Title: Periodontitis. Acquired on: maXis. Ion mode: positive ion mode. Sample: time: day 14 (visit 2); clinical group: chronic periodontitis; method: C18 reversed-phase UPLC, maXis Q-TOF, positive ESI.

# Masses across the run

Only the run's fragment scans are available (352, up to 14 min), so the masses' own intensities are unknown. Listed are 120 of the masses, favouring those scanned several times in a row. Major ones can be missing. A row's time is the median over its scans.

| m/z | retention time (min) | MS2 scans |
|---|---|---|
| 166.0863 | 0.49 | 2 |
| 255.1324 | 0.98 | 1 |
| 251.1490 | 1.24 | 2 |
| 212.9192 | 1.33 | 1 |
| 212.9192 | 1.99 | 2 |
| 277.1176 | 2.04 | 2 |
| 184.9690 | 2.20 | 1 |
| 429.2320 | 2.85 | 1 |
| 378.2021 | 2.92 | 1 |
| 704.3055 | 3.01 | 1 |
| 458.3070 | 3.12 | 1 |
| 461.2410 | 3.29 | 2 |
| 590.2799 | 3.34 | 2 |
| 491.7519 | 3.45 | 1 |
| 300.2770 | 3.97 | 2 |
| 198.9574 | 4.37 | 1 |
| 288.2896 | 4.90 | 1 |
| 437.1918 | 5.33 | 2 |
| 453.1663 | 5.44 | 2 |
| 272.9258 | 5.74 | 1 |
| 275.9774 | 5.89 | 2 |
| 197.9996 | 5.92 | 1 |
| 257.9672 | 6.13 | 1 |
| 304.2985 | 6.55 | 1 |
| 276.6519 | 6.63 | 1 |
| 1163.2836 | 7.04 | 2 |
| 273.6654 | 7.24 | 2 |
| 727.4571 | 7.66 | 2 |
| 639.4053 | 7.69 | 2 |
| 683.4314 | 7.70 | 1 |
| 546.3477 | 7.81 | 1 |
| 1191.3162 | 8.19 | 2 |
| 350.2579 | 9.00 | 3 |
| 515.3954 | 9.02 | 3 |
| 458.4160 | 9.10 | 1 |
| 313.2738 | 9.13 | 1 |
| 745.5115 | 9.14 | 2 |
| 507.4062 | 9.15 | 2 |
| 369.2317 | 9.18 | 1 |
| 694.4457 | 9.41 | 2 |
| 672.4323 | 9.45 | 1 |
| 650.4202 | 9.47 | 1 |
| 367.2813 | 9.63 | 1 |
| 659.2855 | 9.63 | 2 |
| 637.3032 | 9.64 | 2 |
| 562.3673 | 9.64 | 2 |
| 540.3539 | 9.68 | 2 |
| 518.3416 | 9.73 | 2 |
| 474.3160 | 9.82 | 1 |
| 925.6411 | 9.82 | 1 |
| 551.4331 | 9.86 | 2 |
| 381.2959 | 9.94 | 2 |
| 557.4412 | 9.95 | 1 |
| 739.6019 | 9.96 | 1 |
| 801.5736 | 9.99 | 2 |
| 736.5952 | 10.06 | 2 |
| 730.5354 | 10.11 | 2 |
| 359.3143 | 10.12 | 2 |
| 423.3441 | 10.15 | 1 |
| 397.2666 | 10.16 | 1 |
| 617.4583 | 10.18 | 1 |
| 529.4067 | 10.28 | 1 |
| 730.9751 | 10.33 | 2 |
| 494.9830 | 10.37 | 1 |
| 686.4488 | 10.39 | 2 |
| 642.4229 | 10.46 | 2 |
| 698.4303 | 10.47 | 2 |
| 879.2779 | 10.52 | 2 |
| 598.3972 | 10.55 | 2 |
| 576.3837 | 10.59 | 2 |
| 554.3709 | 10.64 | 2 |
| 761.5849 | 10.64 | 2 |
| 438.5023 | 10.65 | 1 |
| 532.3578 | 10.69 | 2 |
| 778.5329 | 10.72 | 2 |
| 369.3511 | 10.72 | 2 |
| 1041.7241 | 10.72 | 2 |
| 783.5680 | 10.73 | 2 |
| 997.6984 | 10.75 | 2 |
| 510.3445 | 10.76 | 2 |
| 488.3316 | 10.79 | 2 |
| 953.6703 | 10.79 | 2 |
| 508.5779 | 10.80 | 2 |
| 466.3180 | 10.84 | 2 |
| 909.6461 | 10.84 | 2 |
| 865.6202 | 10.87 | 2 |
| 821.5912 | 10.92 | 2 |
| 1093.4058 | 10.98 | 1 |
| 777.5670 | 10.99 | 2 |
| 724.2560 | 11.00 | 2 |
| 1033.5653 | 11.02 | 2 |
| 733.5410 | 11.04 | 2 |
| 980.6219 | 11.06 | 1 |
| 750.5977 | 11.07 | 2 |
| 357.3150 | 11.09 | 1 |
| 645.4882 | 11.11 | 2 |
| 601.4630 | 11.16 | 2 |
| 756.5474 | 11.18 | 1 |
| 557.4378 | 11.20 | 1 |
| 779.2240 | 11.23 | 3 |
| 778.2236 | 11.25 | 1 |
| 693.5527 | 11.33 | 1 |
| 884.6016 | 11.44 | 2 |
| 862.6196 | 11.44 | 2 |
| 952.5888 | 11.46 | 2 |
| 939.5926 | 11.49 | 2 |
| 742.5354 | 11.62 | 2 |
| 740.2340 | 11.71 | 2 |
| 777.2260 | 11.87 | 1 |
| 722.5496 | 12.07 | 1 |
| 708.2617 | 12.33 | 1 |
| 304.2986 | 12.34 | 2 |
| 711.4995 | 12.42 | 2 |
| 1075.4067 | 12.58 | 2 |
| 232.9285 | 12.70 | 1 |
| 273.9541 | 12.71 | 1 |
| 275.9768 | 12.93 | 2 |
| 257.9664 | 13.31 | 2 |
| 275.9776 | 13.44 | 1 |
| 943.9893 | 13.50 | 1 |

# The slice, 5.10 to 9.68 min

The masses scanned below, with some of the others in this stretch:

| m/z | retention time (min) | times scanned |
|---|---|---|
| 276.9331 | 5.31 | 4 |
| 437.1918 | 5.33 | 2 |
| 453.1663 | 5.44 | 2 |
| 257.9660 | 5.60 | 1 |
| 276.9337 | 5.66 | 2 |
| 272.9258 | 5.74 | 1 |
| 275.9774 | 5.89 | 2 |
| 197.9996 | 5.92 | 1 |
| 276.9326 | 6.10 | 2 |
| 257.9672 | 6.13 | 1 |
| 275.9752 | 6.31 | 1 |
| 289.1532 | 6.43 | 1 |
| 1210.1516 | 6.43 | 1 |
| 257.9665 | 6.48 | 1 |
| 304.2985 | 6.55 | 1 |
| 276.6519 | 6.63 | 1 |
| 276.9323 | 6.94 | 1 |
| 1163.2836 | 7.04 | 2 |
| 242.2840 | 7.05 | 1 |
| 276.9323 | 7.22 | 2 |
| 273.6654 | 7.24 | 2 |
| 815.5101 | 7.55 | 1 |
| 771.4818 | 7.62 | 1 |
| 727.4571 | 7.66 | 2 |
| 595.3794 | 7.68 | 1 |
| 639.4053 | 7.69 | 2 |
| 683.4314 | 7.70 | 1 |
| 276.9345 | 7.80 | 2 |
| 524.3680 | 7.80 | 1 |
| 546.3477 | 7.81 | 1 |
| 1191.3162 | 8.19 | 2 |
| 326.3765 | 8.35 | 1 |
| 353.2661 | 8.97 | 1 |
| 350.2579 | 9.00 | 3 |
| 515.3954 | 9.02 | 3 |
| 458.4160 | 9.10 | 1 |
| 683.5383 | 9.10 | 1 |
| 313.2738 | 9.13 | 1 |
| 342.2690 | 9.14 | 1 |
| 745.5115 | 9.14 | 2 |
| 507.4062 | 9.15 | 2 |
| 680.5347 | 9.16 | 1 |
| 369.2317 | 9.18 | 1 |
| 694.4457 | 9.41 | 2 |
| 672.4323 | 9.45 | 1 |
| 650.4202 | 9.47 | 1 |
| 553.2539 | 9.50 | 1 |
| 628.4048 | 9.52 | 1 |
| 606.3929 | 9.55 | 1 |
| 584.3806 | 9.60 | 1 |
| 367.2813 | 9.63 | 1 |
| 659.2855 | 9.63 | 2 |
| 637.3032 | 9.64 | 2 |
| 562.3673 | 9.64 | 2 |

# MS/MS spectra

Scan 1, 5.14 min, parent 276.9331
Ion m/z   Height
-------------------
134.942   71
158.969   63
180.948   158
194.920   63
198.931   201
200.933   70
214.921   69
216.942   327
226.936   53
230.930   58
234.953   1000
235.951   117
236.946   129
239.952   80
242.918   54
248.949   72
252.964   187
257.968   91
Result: Likely inorganic or metal-containing ion. Confidence 0.80.

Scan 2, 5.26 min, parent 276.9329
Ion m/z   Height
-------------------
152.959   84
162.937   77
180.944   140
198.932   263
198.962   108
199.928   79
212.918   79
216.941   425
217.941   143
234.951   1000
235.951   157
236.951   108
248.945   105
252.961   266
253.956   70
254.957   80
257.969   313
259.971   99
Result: Likely inorganic or metal-containing ion. Confidence 0.80.

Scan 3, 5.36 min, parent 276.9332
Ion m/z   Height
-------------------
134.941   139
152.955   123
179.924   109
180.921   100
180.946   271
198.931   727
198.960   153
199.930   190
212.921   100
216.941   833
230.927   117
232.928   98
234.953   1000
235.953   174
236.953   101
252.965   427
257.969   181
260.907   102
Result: Likely inorganic or metal-containing ion. Confidence 0.80.

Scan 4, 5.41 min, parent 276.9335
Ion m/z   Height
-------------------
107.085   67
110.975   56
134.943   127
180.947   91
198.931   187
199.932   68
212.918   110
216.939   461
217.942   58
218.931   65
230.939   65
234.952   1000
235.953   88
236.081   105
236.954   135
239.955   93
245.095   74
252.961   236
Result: Likely inorganic or metal-containing ion. Confidence 0.80.

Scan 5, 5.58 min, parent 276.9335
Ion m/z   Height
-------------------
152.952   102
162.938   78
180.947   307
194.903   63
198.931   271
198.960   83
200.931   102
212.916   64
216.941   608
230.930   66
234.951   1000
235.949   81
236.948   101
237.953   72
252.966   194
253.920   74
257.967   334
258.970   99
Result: Likely inorganic or metal-containing ion. Confidence 0.80.

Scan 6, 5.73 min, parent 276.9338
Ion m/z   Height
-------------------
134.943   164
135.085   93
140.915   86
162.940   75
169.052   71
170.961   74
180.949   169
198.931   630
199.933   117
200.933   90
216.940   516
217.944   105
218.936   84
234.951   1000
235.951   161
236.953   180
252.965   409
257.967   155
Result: Likely inorganic or metal-containing ion. Confidence 0.80.

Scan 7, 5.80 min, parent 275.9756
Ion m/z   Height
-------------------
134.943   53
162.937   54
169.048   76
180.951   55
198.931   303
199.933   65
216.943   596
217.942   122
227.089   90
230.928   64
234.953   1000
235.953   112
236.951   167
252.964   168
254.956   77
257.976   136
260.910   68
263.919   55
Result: Likely inorganic or metal-containing ion. Confidence 0.80.

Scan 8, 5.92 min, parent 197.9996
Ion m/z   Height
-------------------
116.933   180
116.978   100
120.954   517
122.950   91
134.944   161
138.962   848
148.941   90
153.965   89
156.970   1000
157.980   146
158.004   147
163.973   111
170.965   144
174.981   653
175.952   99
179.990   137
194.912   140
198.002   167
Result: Likely inorganic or metal-containing ion. Confidence 0.80.

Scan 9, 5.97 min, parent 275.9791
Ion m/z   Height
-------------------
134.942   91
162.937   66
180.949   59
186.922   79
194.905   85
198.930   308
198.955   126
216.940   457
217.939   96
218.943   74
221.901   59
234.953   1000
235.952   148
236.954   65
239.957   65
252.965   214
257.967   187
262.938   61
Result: Likely inorganic or metal-containing ion. Confidence 0.80.

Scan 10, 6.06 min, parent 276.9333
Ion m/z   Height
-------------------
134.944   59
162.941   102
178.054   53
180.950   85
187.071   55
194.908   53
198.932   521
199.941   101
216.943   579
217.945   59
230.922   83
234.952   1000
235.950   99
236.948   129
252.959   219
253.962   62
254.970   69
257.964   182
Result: Likely inorganic or metal-containing ion. Confidence 0.80.

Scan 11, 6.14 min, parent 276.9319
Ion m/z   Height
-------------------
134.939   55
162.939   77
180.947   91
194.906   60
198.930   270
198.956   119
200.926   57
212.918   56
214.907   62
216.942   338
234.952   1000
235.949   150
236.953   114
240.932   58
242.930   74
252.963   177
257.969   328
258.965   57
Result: Likely inorganic or metal-containing ion. Confidence 0.80.

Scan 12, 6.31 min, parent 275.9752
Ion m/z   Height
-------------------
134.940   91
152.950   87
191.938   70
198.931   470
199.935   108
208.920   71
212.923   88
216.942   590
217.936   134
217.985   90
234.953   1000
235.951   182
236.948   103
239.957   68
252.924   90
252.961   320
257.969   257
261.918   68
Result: Likely inorganic or metal-containing ion. Confidence 0.80.

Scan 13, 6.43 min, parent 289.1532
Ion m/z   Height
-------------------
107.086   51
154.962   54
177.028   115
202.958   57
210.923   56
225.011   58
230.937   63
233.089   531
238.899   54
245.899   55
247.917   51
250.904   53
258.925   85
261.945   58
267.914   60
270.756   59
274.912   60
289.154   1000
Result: Tentatively Triisobutyl phosphate, CC(C)COP(=O)(OCC(C)C)OCC(C)C (C12H27O4P, [M+Na]+).

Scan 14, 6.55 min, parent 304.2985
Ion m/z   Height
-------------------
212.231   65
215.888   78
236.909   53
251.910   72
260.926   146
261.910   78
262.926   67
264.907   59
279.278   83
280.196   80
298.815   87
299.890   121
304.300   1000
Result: Ion formula probably C21H38N+. This scan alone may not settle the call.

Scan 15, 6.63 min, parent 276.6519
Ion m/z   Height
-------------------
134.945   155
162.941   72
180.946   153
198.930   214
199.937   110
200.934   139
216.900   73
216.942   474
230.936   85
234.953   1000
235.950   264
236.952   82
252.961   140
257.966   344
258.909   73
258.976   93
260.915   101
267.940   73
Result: Likely inorganic or metal-containing ion. Confidence 0.80.

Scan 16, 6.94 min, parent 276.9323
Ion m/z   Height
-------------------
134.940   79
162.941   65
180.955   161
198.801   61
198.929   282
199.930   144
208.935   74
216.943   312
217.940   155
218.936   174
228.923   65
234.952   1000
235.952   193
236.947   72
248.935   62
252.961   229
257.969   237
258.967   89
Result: Likely inorganic or metal-containing ion. Confidence 0.80.

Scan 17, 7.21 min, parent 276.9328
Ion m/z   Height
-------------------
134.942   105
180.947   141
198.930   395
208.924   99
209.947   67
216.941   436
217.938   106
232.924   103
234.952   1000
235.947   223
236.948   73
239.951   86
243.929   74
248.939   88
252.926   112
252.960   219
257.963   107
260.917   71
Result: Likely inorganic or metal-containing ion. Confidence 0.80.

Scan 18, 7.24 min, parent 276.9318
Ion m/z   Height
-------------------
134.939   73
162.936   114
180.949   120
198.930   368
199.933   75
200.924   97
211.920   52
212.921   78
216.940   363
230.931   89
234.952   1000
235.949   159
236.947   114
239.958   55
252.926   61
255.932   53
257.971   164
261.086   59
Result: Likely inorganic or metal-containing ion. Confidence 0.80.

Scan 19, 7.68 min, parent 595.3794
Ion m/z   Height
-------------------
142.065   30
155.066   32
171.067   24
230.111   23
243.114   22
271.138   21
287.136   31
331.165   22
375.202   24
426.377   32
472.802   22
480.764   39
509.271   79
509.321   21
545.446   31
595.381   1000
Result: Ion formula probably C33H55O9+. This scan alone may not settle the call.

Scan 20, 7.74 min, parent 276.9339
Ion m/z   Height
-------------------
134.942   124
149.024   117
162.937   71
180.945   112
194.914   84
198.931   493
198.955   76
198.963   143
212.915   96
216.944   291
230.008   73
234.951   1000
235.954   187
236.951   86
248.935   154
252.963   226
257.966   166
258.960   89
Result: Likely inorganic or metal-containing ion. Confidence 0.80.

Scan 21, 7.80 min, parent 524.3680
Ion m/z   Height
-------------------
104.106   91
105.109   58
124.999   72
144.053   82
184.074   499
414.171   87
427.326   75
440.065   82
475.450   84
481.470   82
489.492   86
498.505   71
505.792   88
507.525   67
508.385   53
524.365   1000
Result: LPC 18:0, C26H54NO7P, [M+H]+; lysophosphatidylcholine by its class-specific fragments.
Assigned peaks:
  124.999 C2H6O4P+
  104.106 C5H14NO+

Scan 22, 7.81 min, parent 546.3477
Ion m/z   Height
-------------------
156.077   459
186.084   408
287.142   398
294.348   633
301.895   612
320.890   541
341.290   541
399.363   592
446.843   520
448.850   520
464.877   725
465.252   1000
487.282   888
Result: Comes out with scan 21, and the two masses fit one molecule, C26H54NO7P, as [M+H]+ there and [M+Na]+ here. That would make the ion C26H54NNaO7P+.

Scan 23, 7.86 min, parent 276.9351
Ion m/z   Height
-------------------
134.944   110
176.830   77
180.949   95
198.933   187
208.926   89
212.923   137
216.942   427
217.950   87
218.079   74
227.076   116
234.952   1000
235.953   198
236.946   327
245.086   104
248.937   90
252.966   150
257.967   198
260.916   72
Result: Likely inorganic or metal-containing ion. Confidence 0.80.

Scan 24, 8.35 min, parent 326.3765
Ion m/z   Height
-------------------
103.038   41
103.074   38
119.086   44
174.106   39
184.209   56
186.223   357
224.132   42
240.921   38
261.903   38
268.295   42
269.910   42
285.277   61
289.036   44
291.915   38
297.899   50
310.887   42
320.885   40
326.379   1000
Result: [M]+ of C22H48N; a weak lead is Didecyl-dimethylammonium, CCCCCCCCCC[N+](C)(C)CCCCCCCCCC or something close to it.

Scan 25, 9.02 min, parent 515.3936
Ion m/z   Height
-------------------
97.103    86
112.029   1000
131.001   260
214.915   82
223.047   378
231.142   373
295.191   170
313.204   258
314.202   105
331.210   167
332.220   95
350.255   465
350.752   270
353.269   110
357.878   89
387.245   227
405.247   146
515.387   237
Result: Unassigned.

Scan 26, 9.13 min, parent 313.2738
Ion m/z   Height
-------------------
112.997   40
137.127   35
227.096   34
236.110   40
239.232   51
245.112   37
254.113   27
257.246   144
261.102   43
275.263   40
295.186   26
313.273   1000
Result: Ion C19H37O3+, likely [M+H]+ of C19H36O3; structure open.

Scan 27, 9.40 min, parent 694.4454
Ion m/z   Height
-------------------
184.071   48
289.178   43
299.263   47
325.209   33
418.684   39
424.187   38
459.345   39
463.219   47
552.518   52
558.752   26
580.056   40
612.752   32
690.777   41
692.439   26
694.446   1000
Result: [M+H]+ of PC 30:6, C38H64NO8P (rule-based lipid annotation). Sum composition; the individual chains are not resolved.
Assigned peaks:
  694.446 C38H65NO8P+ precursor
  459.345 C29H47O4+
  424.187 C21H31NO6P+
  289.178 C18H25O3+

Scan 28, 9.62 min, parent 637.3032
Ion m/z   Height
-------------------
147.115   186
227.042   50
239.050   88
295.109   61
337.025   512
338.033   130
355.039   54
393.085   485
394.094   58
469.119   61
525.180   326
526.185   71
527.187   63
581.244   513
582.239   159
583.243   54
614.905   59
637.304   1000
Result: Ion formula probably C33H51O8P2+. Confidence 0.58.
Assigned peaks:
  637.304 C33H51O8P2+ precursor
  581.244 C29H43O8P2+ (C4H8 lost)
  525.180 C25H35O8P2+
  469.119 C21H27O8P2+
  393.085 C15H23O8P2+
Structure candidates for C33H50O8P2 [M+H]+, most likely first:
  CC(C)(C)c1ccc(OP2(=O)OCC3(CO2)COP(=O)(Oc2ccc(C(C)(C)C)cc2C(C)(C)C)OC3)c(C(C)(C)C)c1 0.47
  something else 0.53

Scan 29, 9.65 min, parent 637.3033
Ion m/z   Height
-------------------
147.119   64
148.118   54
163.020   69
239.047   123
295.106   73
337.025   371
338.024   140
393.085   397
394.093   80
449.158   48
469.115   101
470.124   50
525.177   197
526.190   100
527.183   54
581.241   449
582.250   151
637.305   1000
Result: Ion formula probably C33H51O8P2+. Confidence 0.58.
Assigned peaks:
  637.305 C33H51O8P2+ precursor
  581.241 C29H43O8P2+ (C4H8 lost)
  525.177 C25H35O8P2+
  469.115 C21H27O8P2+
  393.085 C15H23O8P2+
  295.106 C8H25O7P2+
Structure candidates for C33H50O8P2 [M+H]+, most likely first:
  CC(C)(C)c1ccc(OP2(=O)OCC3(CO2)COP(=O)(Oc2ccc(C(C)(C)C)cc2C(C)(C)C)OC3)c(C(C)(C)C)c1 0.47
  something else 0.53

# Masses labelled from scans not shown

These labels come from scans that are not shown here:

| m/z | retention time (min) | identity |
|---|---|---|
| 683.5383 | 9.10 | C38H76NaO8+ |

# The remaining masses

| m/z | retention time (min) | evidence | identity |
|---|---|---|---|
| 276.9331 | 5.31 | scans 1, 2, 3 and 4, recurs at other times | probably an inorganic or metal-containing ion (perhaps background, or a peak's tail) |
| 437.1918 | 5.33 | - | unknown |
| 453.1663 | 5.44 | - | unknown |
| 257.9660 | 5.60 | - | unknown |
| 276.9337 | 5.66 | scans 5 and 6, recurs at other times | probably an inorganic or metal-containing ion (perhaps background, or a peak's tail) |
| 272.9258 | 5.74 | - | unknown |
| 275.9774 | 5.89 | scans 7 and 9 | probably an inorganic or metal-containing ion |
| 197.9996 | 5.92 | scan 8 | probably an inorganic or metal-containing ion |
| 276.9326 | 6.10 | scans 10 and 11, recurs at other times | probably an inorganic or metal-containing ion (perhaps background, or a peak's tail) |
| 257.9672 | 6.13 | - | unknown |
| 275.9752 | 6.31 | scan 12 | probably an inorganic or metal-containing ion |
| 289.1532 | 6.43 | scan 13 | tentatively Triisobutyl phosphate, C12H27O4P [M+Na]+, usually a lab contaminant |
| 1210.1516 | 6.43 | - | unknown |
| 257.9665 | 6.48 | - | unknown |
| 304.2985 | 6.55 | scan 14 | tentatively C21H38N+ |
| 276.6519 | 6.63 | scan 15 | probably an inorganic or metal-containing ion |
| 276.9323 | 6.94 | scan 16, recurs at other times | probably an inorganic or metal-containing ion (perhaps background, or a peak's tail) |
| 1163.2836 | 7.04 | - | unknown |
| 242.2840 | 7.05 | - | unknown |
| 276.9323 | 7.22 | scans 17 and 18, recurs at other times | probably an inorganic or metal-containing ion (perhaps background, or a peak's tail) |
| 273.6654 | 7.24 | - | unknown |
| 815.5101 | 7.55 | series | likely a PEG-type polymer or detergent, in a series with steps of C2H4O |
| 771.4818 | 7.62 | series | likely a PEG-type polymer or detergent, in a series with steps of C2H4O |
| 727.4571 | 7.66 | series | likely a PEG-type polymer or detergent, in a series with steps of C2H4O |
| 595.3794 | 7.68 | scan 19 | tentatively C33H55O9+, in a PEG-type series, so probably a contaminant |
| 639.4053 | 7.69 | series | likely a PEG-type polymer or detergent, in a series with steps of C2H4O |
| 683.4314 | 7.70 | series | likely a PEG-type polymer or detergent, in a series with steps of C2H4O |
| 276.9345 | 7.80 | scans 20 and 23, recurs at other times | probably an inorganic or metal-containing ion (perhaps background, or a peak's tail) |
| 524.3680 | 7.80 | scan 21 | LPC 18:0, C26H54NO7P [M+H]+ |
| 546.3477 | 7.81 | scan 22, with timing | probably [M+Na]+ of the molecule that gives 524.3680 (LPC 18:0) |
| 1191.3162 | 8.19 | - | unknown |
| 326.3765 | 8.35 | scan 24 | tentatively Didecyl-dimethylammonium or an isomer, C22H48N [M]+, usually a lab contaminant |
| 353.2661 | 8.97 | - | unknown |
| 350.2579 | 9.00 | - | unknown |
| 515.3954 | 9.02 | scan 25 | unknown |
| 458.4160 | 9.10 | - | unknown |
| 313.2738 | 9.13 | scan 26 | probably C19H36O3 [M+H]+ |
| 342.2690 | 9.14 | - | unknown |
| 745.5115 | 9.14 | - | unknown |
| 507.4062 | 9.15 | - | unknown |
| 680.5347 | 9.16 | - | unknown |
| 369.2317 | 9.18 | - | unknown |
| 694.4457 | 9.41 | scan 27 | PC 30:6, C38H64NO8P [M+H]+, though it lies in a PEG-type series |
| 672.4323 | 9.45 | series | likely a PEG-type polymer or detergent, in a series with steps of C2H4O |
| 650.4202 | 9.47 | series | likely a PEG-type polymer or detergent, in a series with steps of C2H4O |
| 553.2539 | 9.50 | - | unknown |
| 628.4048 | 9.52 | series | likely a PEG-type polymer or detergent, in a series with steps of C2H4O |
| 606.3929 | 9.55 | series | likely a PEG-type polymer or detergent, in a series with steps of C2H4O |
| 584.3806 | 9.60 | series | likely a PEG-type polymer or detergent, in a series with steps of C2H4O |
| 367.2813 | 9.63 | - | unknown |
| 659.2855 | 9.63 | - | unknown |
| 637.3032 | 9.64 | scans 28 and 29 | tentatively C33H51O8P2+ |
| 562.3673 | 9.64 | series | likely a PEG-type polymer or detergent, in a series with steps of C2H4O |

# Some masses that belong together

- At 7.80 min, 2 masses probably come from one molecule, LPC 18:0 (C26H54NO7P): 524.3680 [M+H]+ and 546.3477 [M+Na]+.